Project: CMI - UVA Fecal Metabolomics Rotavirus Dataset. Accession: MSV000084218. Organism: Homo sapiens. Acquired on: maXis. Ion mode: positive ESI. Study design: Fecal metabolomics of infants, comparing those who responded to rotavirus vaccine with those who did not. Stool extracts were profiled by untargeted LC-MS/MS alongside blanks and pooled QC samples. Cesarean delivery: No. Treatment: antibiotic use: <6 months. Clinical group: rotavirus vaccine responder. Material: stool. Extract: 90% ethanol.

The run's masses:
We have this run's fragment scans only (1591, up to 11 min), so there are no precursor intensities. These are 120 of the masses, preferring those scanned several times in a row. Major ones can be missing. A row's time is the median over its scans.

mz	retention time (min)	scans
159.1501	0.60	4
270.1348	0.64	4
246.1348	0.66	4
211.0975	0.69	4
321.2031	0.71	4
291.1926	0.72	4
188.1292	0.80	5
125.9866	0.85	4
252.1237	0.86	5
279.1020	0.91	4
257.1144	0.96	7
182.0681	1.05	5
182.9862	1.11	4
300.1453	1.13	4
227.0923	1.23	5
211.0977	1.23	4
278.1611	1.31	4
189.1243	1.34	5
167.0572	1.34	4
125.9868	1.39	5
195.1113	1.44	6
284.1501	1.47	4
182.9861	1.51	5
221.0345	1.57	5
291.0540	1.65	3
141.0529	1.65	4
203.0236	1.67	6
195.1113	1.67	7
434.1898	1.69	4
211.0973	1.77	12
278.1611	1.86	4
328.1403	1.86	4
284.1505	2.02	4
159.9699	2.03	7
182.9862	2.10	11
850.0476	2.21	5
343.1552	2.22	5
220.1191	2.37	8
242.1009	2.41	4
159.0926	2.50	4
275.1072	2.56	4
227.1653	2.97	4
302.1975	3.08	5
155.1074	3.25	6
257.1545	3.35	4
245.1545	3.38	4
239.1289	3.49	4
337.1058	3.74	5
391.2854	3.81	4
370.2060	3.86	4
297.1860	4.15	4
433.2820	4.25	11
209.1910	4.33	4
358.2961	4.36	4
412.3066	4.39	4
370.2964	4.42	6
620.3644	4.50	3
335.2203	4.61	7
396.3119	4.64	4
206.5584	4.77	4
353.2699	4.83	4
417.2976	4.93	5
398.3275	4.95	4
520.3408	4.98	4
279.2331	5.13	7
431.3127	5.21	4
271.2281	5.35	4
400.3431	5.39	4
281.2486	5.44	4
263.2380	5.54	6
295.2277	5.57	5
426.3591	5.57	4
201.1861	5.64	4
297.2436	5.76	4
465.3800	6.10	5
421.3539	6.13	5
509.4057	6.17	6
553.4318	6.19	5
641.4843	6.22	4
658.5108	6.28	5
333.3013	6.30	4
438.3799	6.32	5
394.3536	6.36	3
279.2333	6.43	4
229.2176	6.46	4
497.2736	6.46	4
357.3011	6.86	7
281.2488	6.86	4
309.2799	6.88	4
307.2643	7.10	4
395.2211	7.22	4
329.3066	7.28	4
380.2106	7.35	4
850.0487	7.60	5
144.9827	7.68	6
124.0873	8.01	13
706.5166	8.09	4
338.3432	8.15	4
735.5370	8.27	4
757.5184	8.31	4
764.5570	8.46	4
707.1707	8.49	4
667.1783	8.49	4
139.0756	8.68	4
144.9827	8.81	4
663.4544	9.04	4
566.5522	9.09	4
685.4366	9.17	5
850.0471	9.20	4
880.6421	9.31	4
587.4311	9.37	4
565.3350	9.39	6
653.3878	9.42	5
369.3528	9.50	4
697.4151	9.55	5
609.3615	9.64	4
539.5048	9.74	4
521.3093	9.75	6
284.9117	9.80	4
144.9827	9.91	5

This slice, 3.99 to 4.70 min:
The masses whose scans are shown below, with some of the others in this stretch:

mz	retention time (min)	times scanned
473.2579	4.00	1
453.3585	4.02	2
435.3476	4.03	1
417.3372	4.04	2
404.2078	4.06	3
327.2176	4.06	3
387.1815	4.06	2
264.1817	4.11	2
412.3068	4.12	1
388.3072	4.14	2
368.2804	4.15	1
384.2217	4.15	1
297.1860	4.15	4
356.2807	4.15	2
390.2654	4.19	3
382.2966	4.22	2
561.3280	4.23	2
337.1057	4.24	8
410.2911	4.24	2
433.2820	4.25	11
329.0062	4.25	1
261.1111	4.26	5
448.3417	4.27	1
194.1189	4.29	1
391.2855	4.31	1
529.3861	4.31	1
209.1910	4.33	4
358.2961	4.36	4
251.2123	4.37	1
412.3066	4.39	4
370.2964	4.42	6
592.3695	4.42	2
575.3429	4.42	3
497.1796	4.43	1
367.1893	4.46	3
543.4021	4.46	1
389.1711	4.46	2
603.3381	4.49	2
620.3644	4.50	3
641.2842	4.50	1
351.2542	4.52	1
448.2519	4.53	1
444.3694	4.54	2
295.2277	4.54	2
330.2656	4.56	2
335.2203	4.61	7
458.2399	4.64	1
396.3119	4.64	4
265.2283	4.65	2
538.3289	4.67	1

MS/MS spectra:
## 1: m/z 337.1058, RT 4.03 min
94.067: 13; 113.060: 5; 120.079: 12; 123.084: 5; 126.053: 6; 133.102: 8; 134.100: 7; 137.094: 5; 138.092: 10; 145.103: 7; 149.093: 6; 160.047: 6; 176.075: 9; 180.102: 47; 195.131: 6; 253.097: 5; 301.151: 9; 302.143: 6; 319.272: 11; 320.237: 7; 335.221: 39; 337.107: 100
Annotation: Fragments with one fitting formula: 133.102 C10H13+, 113.060 C6H9O2+.

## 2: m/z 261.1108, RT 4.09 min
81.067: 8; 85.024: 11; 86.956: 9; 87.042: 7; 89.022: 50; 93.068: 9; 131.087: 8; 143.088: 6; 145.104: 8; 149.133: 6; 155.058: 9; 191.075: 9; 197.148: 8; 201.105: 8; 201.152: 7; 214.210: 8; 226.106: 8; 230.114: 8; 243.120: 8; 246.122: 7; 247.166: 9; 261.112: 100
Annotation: Tentative composition C13H18NaO4+. This scan alone may not settle the call.

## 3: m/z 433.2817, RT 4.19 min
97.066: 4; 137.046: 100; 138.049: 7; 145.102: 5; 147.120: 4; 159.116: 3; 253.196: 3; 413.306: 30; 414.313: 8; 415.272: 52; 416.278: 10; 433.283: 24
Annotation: Precursor loses H2O to 415.272. Tentative formulas, best first: C23H37N4O4+ 0.29.

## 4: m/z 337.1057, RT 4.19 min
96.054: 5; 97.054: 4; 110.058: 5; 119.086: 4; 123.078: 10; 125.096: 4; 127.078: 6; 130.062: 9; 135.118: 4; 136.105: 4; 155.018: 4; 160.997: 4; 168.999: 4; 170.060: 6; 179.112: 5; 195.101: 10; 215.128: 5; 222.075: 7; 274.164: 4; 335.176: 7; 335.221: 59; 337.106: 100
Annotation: Tentative composition C18H18NaO5+.

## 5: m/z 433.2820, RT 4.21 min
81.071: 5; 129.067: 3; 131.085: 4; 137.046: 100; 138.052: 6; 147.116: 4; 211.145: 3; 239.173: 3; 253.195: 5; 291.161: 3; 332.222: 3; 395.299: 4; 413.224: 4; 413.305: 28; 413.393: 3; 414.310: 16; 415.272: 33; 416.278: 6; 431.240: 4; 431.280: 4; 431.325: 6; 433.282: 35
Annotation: Precursor loses H2O to 415.272. Tentative formulas, best first: C23H37N4O4+ 0.29.

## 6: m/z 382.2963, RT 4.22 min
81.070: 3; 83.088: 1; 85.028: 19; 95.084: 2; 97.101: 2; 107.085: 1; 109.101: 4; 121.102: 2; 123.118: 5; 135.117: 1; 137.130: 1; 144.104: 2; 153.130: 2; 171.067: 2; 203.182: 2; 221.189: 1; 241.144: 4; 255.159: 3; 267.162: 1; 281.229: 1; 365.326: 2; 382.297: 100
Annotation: Ion formula C22H40NO4+; adduct and structure open.
Assigned peaks:
  m/z 382.297 precursor
  m/z 255.159 C14H23O4+
  m/z 241.144 C13H21O4+
  m/z 135.117 C10H15+
  m/z 123.118 C9H15+
  m/z 121.102 C9H13+
  m/z 109.101 C8H13+
  m/z 107.085 C8H11+
  m/z 97.101 C7H13+
  m/z 85.028 C4H5O2+
  m/z 81.070 C6H9+

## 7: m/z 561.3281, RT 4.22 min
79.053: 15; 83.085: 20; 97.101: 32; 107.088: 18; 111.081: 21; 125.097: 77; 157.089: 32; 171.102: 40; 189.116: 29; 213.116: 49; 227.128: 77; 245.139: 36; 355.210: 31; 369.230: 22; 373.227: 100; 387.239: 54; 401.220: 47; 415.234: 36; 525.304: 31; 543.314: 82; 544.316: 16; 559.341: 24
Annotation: Ion formula C28H49O11+; adduct and structure open.

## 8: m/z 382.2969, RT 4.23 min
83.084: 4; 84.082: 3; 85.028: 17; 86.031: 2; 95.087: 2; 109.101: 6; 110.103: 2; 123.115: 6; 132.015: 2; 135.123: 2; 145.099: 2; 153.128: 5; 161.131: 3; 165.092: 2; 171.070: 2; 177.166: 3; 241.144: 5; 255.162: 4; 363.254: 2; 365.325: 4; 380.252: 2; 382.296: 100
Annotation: Ion formula C22H40NO4+; adduct and structure open.

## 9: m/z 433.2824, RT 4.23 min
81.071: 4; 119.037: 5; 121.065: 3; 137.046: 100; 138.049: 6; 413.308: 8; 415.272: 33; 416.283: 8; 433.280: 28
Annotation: Tentative composition C23H37N4O4+.
Assigned peaks:
  m/z 433.280 precursor
  m/z 415.272 C23H35N4O3+
  m/z 137.046 C5H5N4O+
  m/z 119.037 C5H3N4+
  m/z 81.071 C6H9+

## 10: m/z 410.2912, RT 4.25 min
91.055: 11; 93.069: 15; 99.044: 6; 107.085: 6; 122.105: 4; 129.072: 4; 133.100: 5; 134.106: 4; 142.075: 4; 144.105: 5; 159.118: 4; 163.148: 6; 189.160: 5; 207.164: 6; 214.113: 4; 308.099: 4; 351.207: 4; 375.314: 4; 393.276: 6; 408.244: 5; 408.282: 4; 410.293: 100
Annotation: Tentative composition C23H40NO5+.

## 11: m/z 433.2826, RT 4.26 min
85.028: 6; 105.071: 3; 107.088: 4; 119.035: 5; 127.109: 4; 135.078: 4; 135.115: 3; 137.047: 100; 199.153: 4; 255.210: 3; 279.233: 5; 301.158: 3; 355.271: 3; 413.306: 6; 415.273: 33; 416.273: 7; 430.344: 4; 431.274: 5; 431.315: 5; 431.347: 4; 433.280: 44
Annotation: Precursor loses H2O to 415.273. Fragments with one fitting formula: 85.028 C4H5O2+. Tentative formulas, best first: C23H37N4O4+ 0.46.

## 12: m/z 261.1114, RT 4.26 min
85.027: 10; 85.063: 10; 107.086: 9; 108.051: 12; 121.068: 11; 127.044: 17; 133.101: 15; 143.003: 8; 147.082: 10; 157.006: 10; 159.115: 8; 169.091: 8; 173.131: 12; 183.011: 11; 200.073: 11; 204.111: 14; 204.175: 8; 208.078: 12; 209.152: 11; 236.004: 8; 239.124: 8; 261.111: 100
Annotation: Tentative composition C13H18NaO4+. This scan alone may not settle the call.

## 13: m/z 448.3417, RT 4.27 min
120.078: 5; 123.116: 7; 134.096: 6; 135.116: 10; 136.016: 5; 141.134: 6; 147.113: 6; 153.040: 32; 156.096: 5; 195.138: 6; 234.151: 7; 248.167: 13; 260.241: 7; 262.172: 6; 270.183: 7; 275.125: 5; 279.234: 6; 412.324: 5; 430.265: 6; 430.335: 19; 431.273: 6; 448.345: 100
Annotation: Fragments with one fitting formula: 147.113 C6H15N2O2+.

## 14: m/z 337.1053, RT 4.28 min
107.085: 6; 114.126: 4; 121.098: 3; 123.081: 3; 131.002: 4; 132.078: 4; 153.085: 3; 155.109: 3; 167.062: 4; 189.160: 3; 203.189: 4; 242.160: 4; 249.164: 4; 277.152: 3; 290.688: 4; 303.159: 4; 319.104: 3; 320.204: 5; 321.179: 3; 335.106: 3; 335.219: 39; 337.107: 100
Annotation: Tentative composition C18H18NaO5+.

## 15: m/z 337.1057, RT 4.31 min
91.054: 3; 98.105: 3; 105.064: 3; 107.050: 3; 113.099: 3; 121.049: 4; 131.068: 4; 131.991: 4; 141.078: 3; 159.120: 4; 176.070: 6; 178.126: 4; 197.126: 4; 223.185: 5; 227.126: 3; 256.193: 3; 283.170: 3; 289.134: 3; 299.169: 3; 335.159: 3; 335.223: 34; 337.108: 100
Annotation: Tentative composition C18H18NaO5+. This scan alone may not settle the call.

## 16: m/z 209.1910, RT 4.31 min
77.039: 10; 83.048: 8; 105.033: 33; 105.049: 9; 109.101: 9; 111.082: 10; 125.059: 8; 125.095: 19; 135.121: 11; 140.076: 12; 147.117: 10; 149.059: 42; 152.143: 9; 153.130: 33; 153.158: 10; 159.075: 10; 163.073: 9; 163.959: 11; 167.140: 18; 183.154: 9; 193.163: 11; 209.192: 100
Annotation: Tentative composition C14H25O+.

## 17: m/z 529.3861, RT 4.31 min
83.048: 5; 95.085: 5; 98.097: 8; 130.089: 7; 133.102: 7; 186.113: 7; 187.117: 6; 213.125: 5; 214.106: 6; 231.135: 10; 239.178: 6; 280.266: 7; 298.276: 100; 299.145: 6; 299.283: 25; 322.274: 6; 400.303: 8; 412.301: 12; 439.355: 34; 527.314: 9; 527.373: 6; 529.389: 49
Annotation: Fragments with one fitting formula: 133.102 C10H13+, 98.097 C6H12N+, 95.085 C7H11+. Tentative formulas, best first: C28H53N2O7+ 0.27.

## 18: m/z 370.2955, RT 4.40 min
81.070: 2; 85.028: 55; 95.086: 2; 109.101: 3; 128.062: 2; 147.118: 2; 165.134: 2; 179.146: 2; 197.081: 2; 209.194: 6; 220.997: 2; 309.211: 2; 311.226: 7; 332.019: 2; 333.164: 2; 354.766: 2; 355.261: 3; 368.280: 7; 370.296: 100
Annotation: Ion formula C21H40NO4+; adduct and structure open.
Assigned peaks:
  m/z 370.296 precursor
  m/z 197.081 C10H13O4+
  m/z 147.118 C11H15+
  m/z 85.028 C4H5O2+

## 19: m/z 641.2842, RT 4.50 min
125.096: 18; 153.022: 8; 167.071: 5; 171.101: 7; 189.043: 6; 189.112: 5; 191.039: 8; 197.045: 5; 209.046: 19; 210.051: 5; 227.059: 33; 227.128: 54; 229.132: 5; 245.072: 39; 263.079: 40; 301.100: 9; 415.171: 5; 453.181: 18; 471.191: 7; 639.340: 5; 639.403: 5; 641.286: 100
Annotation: Unknown.

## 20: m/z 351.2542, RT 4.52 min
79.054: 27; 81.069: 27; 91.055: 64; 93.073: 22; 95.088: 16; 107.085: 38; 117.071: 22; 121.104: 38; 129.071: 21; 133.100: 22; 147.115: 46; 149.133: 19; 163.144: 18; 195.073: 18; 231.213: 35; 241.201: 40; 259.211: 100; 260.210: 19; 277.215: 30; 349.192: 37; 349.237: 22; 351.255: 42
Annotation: Ion C21H35O4+, likely [M+H]+ of C21H34O4; structure open. Some main peaks are unassigned, so the spectrum may be mixed.

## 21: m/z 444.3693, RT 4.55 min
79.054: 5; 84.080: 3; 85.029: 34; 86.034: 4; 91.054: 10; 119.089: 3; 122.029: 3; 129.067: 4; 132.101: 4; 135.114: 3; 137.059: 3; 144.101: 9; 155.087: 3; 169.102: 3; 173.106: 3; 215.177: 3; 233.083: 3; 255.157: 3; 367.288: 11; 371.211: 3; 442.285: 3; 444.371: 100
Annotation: Fragments are those of a acylcarnitine. Mass fits CAR 18:0;O, C25H49NO5, as [M+H]+.
Assigned peaks:
  m/z 444.371 precursor
  m/z 367.288 C22H39O4+
  m/z 169.102 C13H13+
  m/z 91.054 C7H7+
  m/z 85.029 C4H5O2+
  m/z 84.080 C5H10N+
  m/z 79.054 C6H7+

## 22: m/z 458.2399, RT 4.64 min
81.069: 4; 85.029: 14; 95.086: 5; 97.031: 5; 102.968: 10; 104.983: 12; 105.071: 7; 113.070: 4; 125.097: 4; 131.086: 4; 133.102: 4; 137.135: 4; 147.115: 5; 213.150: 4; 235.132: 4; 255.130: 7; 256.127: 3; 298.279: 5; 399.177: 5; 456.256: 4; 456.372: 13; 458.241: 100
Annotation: Fragments with one fitting formula: 133.102 C10H13+, 131.086 C10H11+, 125.097 C8H13O+, 105.071 C8H9+, 95.086 C7H11+, 85.029 C4H5O2+.

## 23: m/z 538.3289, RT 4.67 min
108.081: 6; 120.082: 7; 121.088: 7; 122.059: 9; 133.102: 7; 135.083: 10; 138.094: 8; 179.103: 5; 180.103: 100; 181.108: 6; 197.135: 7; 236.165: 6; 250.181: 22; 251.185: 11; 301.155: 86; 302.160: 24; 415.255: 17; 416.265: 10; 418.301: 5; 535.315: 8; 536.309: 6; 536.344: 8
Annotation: Fragments with one fitting formula: 133.102 C10H13+, 120.082 C8H10N+, 108.081 C7H10N+.

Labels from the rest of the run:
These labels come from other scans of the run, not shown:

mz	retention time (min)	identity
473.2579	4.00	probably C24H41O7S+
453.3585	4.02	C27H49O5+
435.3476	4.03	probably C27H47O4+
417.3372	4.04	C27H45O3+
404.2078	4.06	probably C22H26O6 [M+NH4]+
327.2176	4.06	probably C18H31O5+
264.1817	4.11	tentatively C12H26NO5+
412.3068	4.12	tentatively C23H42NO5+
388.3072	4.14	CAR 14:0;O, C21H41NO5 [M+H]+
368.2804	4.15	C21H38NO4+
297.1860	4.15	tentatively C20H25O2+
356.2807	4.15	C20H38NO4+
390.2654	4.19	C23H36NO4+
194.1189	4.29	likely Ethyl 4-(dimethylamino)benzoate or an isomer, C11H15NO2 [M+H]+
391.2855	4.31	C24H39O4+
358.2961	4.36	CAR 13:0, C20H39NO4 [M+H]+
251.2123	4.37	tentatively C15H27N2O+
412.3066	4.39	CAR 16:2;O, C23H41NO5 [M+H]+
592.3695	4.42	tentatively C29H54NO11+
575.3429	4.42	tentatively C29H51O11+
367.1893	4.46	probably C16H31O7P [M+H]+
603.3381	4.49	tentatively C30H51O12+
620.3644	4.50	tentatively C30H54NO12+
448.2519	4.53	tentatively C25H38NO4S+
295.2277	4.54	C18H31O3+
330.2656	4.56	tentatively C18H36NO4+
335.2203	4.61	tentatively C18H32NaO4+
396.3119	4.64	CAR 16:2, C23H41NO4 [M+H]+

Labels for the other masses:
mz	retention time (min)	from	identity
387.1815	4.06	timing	probably [M+H]+ of the molecule that gives 404.2078 (C22H26O6)
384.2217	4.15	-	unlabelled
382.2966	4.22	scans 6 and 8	C22H40NO4+
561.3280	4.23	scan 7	probably C28H49O11+
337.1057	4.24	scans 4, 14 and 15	tentatively C18H18NaO5+
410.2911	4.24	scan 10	tentatively C23H40NO5+
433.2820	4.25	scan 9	tentatively C23H37N4O4+
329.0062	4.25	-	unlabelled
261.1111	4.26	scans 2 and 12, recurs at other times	tentatively C13H18NaO4+ (perhaps background, or a peak's tail)
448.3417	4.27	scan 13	unlabelled
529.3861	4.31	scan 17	unlabelled
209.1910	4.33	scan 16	tentatively C14H25O+
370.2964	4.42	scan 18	C21H40NO4+
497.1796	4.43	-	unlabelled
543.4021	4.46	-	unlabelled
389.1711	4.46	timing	probably [M+Na]+ of the molecule that gives 367.1893 (C16H31O7P)
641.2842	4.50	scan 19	unlabelled
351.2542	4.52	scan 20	probably C21H34O4 [M+H]+ (the spectrum may be mixed)
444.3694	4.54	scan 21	CAR 18:0;O, C25H49NO5 [M+H]+
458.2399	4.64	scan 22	unlabelled
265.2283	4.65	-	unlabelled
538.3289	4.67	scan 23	unlabelled

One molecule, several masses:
- At 4.06 min, 2 masses probably come from one molecule, C22H26O6: 404.2078 [M+NH4]+ and 387.1815 [M+H]+.
- At 4.46 min, 2 masses probably come from one molecule, C16H31O7P: 367.1893 [M+H]+ and 389.1711 [M+Na]+.